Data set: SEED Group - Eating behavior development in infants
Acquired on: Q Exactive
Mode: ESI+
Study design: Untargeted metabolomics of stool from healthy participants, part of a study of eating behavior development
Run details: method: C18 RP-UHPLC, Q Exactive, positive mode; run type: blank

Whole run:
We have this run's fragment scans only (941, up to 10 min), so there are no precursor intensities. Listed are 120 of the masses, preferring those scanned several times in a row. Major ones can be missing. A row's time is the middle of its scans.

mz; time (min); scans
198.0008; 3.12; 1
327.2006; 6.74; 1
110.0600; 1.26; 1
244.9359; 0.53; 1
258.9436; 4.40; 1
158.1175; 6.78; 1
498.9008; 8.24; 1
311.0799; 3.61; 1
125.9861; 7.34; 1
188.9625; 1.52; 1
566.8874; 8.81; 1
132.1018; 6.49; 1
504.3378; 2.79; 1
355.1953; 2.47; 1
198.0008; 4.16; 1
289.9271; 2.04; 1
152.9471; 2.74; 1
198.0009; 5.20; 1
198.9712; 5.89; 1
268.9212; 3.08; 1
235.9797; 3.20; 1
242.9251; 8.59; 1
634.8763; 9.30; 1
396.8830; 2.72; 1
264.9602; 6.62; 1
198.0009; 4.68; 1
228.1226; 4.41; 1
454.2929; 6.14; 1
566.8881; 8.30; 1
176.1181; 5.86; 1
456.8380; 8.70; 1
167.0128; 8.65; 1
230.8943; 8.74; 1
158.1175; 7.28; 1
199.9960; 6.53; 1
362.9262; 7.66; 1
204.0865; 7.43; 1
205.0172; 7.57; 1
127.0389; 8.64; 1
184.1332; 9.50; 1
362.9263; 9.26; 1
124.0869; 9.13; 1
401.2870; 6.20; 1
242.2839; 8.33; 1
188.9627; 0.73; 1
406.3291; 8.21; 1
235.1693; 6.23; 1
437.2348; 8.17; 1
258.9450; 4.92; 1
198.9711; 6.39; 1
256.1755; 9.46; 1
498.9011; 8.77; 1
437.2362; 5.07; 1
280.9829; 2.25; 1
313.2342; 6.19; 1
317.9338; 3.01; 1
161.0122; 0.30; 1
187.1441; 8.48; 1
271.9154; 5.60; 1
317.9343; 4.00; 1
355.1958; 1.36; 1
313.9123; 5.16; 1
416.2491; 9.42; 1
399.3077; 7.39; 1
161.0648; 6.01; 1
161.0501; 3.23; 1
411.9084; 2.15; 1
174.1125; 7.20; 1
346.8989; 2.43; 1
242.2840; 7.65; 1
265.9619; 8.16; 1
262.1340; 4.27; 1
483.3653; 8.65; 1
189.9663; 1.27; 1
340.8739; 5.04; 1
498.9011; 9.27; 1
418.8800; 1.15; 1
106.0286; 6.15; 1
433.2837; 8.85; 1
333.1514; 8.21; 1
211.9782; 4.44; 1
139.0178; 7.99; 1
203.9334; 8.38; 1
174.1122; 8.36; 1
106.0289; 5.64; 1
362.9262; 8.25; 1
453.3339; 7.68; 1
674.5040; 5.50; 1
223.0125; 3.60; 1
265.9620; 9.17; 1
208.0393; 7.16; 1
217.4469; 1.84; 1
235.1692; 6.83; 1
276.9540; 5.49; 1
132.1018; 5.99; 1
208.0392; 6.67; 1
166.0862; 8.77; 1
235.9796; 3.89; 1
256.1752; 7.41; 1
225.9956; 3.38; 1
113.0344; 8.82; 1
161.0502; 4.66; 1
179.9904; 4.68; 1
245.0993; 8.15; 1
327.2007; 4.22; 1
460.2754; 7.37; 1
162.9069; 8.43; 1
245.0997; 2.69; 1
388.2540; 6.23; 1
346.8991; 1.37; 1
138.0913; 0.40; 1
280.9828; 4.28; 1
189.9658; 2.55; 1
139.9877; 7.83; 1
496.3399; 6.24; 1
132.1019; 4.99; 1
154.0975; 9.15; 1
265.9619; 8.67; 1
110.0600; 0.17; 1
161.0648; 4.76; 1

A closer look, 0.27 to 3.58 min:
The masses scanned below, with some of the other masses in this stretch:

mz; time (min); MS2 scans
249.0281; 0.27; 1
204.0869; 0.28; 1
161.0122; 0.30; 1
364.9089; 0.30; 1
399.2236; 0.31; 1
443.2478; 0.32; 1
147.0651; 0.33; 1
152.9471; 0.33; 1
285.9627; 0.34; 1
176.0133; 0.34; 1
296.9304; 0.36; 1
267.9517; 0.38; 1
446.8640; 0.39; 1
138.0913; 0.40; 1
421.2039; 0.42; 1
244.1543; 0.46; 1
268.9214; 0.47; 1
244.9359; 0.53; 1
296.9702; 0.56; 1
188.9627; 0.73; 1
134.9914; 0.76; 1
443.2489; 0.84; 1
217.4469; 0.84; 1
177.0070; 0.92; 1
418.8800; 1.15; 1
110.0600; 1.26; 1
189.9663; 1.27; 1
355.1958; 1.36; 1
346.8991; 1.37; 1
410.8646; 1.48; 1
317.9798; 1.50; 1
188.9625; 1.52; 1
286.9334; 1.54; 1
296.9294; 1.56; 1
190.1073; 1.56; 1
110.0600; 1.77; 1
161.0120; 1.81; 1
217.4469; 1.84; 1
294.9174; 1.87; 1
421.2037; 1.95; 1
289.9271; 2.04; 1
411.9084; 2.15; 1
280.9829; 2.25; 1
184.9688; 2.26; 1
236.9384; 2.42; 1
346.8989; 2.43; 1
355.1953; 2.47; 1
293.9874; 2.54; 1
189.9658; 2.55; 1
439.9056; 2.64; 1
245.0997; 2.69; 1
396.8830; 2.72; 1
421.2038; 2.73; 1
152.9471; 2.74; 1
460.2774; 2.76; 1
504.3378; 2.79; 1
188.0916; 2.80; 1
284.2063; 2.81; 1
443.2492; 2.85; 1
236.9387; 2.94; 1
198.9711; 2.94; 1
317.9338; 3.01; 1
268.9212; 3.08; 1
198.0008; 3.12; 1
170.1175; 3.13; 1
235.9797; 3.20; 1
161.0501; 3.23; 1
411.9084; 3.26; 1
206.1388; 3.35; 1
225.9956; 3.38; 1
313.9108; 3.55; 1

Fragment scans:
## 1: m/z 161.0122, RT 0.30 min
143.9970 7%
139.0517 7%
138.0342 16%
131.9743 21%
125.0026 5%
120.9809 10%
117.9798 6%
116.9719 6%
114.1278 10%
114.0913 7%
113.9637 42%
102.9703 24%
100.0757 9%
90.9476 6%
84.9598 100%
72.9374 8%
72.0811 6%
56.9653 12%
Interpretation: Formula: undetermined. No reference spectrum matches.

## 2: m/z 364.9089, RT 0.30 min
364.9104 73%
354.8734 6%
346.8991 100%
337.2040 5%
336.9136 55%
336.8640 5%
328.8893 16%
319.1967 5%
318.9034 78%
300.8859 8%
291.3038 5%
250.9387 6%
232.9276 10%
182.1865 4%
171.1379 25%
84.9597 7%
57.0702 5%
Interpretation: Likely inorganic or metal-containing ion.

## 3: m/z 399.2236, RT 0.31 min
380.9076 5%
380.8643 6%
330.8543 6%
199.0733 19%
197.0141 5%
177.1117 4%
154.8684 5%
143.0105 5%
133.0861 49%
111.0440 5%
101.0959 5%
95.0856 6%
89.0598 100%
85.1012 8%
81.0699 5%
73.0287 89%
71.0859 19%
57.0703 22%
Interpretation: C17H35O10+; most likely C17H34O10 as [M+H]+. No structure assigned.
Peak formulas, by exact mass:
- 177.1117 C8H17O4+
- 133.0861 C6H13O3+
- 111.0440 C6H7O2+
- 101.0959 C6H13O+
- 95.0856 C7H11+
- 89.0598 C4H9O2+
- 85.1012 C6H13+
- 81.0699 C6H9+
- 73.0287 C3H5O2+
- 71.0859 C5H11+
- 57.0703 C4H9+
Ranked candidates for C17H34O10 [M+H]+:
- O=COCCOCCOCCOCCOCCOCCOCCOCCO (in silico) 0.17
- O=C(O)CCOCCOCCOCCOCCOCCOCCOCCO 0.15
- something else 0.68

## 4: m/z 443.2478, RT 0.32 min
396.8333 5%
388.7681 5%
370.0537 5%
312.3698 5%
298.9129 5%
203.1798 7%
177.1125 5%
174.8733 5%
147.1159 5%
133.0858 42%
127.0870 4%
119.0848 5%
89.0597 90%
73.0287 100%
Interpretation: C19H39O11+; most likely C19H38O11 as [M+H]+. No structure assigned.
Peak formulas, by exact mass:
- 203.1798 C15H23+
- 177.1125 C8H17O4+
- 147.1159 C11H15+
- 133.0858 C6H13O3+
- 119.0848 C9H11+
- 89.0597 C4H9O2+
- 73.0287 C3H5O2+
Ranked candidates for C19H38O11 [M+H]+:
- O=COCCOCCOCCOCCOCCOCCOCCOCCOCCO (in silico) 0.17
- O=C(O)CCOCCOCCOCCOCCOCCOCCOCCOCCO 0.05
- something else 0.78

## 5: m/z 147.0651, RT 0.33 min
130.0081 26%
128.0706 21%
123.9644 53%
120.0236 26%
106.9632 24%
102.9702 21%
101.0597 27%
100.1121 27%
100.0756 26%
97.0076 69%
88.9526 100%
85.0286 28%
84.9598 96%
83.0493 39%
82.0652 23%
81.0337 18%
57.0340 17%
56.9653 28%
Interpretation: C6H11O4+; most likely C6H10O4 as [M+H]+. No structure assigned. Some main peaks are unassigned, so the spectrum may be mixed.

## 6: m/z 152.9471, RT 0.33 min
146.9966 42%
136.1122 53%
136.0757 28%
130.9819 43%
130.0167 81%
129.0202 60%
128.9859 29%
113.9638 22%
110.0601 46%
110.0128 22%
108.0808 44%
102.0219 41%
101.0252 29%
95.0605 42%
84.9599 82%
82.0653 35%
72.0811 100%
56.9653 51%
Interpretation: Formula: undetermined. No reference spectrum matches.

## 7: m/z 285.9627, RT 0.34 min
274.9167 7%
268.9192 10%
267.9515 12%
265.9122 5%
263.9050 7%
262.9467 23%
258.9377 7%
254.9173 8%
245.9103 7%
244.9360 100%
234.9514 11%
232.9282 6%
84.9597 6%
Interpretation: Likely inorganic or metal-containing ion.

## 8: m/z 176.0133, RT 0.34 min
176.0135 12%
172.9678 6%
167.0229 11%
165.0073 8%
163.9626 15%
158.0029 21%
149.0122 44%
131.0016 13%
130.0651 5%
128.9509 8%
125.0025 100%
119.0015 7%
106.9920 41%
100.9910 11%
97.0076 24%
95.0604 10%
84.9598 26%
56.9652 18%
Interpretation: Likely calcium adduct ion: CaC6H6N3O+.

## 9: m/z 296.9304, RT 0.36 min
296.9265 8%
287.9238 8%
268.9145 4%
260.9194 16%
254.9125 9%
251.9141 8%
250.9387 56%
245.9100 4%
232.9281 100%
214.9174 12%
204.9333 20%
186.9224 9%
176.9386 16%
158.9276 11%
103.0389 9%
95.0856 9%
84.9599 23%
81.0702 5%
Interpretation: Likely inorganic or metal-containing ion.

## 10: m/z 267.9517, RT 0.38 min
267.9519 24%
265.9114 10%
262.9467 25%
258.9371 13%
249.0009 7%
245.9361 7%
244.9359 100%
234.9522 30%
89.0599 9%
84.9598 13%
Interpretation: Likely inorganic or metal-containing ion.

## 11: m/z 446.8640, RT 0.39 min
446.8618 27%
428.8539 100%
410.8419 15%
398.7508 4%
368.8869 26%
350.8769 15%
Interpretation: Likely inorganic or metal-containing ion.

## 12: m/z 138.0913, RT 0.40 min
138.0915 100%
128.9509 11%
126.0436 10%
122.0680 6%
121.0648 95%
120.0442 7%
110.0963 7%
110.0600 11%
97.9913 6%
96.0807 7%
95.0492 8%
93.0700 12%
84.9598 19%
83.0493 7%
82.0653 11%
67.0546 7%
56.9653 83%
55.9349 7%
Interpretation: C8H12NO+; most likely C8H11NO as [M+H]+. No structure assigned.
Peak formulas, by exact mass:
- 138.0915 C8H12NO+ (precursor)
- 121.0648 C8H9O+ (NH3 lost)
- 110.0963 C7H12N+ (CO lost)
- 110.0600 C6H8NO+ (C2H4 lost)
- 96.0807 C6H10N+ (C2H2O lost)
- 95.0492 C6H7O+ (C2H5N lost)
- 93.0700 C7H9+ (CH3NO lost)
- 83.0493 C5H7O+ (C3H5N lost)
- 82.0653 C5H8N+ (C3H4O lost)
- 67.0546 C5H7+ (C3H5NO lost)
Ranked candidates for C8H11NO [M+H]+:
- Tyramine, NCCc1ccc(O)cc1 0.05
- 4-(1-Aminoethyl)phenol, CC(N)c1ccc(O)cc1 0.05
- 4-Methoxybenzylamine, COc1ccc(CN)cc1 0.04
- something else 0.86

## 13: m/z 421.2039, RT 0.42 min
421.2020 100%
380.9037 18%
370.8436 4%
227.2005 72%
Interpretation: C17H34NaO10+; most likely C17H34O10 as [M+Na]+. No structure assigned. This ion alone may not settle the call.
Peak formulas, by exact mass:
- 421.2020 C17H34NaO10+ (precursor)
- 227.2005 C14H27O2+

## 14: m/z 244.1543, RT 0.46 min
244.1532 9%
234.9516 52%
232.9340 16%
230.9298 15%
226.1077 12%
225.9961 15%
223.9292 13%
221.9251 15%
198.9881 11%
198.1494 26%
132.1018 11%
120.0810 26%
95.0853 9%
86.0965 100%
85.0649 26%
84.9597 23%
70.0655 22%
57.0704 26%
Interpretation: Ion formula C12H22NO4+; adduct and structure open.
Peak formulas, by exact mass:
- 244.1532 C12H22NO4+ (precursor)
- 198.1494 C11H20NO2+ (CH2O2 lost)
- 132.1018 C6H14NO2+
- 120.0810 C8H10N+
- 95.0853 C7H11+
- 86.0965 C5H12N+
- 85.0649 C5H9O+
- 70.0655 C4H8N+
- 57.0704 C4H9+

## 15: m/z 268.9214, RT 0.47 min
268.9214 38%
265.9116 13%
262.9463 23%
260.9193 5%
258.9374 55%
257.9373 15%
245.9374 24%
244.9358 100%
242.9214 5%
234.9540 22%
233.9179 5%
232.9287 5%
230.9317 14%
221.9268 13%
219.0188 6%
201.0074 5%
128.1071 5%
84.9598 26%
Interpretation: Likely inorganic or metal-containing ion.

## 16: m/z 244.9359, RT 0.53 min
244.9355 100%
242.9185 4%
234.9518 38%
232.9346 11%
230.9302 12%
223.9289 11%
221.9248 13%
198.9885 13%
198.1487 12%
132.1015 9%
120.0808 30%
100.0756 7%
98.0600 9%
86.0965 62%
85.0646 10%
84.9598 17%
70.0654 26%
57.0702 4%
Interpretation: Likely inorganic or metal-containing ion. A better scan would help confirm this.

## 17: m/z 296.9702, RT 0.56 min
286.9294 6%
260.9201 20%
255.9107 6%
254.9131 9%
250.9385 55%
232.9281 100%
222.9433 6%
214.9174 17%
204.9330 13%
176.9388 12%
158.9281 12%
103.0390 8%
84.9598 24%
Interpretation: Likely inorganic or metal-containing ion.

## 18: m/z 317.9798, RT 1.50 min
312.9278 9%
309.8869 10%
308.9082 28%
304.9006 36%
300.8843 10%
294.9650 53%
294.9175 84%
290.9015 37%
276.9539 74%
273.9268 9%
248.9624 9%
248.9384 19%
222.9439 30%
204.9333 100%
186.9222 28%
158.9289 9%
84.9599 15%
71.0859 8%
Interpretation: Likely inorganic or metal-containing ion.

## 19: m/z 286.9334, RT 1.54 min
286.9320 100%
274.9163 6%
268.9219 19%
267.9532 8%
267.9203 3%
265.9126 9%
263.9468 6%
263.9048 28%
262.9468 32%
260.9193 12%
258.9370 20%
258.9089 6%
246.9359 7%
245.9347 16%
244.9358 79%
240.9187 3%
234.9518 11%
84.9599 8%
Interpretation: Likely inorganic or metal-containing ion.

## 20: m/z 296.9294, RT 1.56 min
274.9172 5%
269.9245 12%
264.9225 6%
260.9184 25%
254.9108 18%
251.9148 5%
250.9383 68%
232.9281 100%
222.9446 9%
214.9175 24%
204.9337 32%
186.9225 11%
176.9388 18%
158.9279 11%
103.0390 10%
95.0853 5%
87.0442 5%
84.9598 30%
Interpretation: Likely inorganic or metal-containing ion.

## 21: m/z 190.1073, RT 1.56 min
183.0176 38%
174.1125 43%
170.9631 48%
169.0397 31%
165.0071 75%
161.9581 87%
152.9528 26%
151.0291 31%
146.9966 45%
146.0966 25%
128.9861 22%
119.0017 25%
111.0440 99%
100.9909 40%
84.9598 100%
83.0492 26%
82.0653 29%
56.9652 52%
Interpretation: Best ion formula, uncertain: C8H16NO4+. Some main peaks are unassigned, so the spectrum may be mixed.

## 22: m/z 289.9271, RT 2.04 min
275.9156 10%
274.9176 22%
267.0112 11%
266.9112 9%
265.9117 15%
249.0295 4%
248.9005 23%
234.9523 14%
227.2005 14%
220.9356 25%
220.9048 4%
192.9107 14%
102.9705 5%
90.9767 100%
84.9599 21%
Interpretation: Likely inorganic or metal-containing ion.

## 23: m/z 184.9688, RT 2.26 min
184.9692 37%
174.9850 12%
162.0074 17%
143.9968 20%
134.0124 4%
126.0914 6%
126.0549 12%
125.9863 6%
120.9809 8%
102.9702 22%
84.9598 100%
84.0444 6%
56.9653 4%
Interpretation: Formula: undetermined. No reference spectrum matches.

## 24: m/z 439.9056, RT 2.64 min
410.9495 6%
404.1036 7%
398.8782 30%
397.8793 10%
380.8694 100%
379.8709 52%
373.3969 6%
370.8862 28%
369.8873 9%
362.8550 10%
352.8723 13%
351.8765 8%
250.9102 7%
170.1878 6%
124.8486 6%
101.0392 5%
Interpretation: Likely inorganic or metal-containing ion.

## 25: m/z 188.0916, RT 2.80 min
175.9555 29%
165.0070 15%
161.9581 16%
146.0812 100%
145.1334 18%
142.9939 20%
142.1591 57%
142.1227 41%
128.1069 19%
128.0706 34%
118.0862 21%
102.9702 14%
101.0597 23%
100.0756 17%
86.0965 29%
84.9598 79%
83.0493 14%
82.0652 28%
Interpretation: Best ion formula, uncertain: C8H14NO4+.

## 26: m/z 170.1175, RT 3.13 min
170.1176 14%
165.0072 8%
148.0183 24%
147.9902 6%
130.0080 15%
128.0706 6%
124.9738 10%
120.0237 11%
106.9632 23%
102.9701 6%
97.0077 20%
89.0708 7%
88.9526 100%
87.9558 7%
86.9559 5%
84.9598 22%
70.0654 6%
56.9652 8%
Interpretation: Best ion formula, uncertain: C9H16NO2+. Some main peaks are unassigned, so the spectrum may be mixed.

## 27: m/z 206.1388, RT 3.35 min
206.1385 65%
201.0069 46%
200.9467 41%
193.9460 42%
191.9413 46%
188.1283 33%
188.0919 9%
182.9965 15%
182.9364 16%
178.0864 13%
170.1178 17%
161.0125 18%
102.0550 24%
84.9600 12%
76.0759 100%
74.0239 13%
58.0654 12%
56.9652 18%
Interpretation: [M+H]+ of C9H19NO4; a weak lead is Dexpanthenol, CC(C)(CO)C(O)C(=O)NCCCO or something close to it.

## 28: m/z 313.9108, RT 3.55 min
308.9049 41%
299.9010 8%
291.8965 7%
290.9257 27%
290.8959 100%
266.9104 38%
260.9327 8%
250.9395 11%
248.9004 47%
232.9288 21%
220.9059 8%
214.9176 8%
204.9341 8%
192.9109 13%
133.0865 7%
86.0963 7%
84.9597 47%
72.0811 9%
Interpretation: Likely inorganic or metal-containing ion.

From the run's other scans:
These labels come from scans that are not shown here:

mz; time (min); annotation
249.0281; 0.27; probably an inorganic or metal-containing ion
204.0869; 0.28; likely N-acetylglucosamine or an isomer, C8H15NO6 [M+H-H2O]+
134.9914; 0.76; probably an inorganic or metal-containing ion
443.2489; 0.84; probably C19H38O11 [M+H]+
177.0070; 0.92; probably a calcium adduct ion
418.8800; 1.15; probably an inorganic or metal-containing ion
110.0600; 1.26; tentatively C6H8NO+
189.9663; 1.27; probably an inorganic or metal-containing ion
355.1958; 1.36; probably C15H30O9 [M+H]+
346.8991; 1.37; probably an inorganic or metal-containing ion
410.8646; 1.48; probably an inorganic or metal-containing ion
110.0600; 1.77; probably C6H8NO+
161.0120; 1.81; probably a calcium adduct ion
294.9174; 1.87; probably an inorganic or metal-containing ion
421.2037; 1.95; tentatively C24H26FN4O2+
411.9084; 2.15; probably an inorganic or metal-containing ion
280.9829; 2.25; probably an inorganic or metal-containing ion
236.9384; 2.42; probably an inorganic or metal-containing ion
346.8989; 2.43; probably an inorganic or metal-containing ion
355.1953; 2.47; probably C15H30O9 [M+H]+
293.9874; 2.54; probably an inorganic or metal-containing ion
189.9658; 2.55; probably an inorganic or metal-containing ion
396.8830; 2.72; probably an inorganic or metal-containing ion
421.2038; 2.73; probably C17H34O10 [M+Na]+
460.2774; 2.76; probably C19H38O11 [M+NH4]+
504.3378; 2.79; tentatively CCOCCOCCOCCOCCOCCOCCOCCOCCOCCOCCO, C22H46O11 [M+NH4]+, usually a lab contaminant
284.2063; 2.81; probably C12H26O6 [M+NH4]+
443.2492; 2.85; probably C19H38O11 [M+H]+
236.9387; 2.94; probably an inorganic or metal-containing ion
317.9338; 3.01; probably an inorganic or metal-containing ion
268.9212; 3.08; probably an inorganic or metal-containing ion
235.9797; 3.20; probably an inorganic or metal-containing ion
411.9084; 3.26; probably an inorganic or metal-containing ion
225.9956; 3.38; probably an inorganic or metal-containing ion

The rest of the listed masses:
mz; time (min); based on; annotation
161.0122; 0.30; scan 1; unlabelled
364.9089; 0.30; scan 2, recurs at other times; probably an inorganic or metal-containing ion (perhaps background, or a peak's tail)
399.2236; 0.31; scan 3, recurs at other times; probably C17H34O10 [M+H]+ (perhaps background, or a peak's tail)
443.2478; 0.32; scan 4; probably C19H38O11 [M+H]+
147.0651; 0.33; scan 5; probably C6H10O4 [M+H]+ (the spectrum may be mixed)
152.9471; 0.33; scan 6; unlabelled
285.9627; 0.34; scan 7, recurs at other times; probably an inorganic or metal-containing ion (perhaps background, or a peak's tail)
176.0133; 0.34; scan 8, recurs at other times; probably a calcium adduct ion (perhaps background, or a peak's tail)
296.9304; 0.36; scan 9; probably an inorganic or metal-containing ion
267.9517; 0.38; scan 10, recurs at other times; probably an inorganic or metal-containing ion (perhaps background, or a peak's tail)
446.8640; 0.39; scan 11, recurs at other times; probably an inorganic or metal-containing ion (perhaps background, or a peak's tail)
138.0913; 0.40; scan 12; probably C8H11NO [M+H]+
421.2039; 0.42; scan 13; probably C17H34O10 [M+Na]+
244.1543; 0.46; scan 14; C12H22NO4+
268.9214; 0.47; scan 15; probably an inorganic or metal-containing ion
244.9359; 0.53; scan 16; probably an inorganic or metal-containing ion
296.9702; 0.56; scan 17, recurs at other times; probably an inorganic or metal-containing ion (perhaps background, or a peak's tail)
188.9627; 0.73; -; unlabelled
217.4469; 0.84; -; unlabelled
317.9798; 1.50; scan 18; probably an inorganic or metal-containing ion
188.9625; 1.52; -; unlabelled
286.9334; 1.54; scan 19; probably an inorganic or metal-containing ion
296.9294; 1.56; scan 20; probably an inorganic or metal-containing ion
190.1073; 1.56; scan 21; tentatively C8H16NO4+ (the spectrum may be mixed)
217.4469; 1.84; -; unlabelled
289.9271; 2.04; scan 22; probably an inorganic or metal-containing ion
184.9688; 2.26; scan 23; unlabelled
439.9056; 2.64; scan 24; probably an inorganic or metal-containing ion
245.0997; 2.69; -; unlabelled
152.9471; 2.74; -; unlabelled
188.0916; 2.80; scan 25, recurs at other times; tentatively C8H14NO4+ (perhaps background, or a peak's tail)
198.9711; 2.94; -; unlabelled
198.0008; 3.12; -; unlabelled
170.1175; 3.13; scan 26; tentatively C9H16NO2+ (the spectrum may be mixed)
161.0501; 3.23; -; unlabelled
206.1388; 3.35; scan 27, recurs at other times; tentatively Dexpanthenol or an isomer, C9H19NO4 [M+H]+ (perhaps background, or a peak's tail)
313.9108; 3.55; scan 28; probably an inorganic or metal-containing ion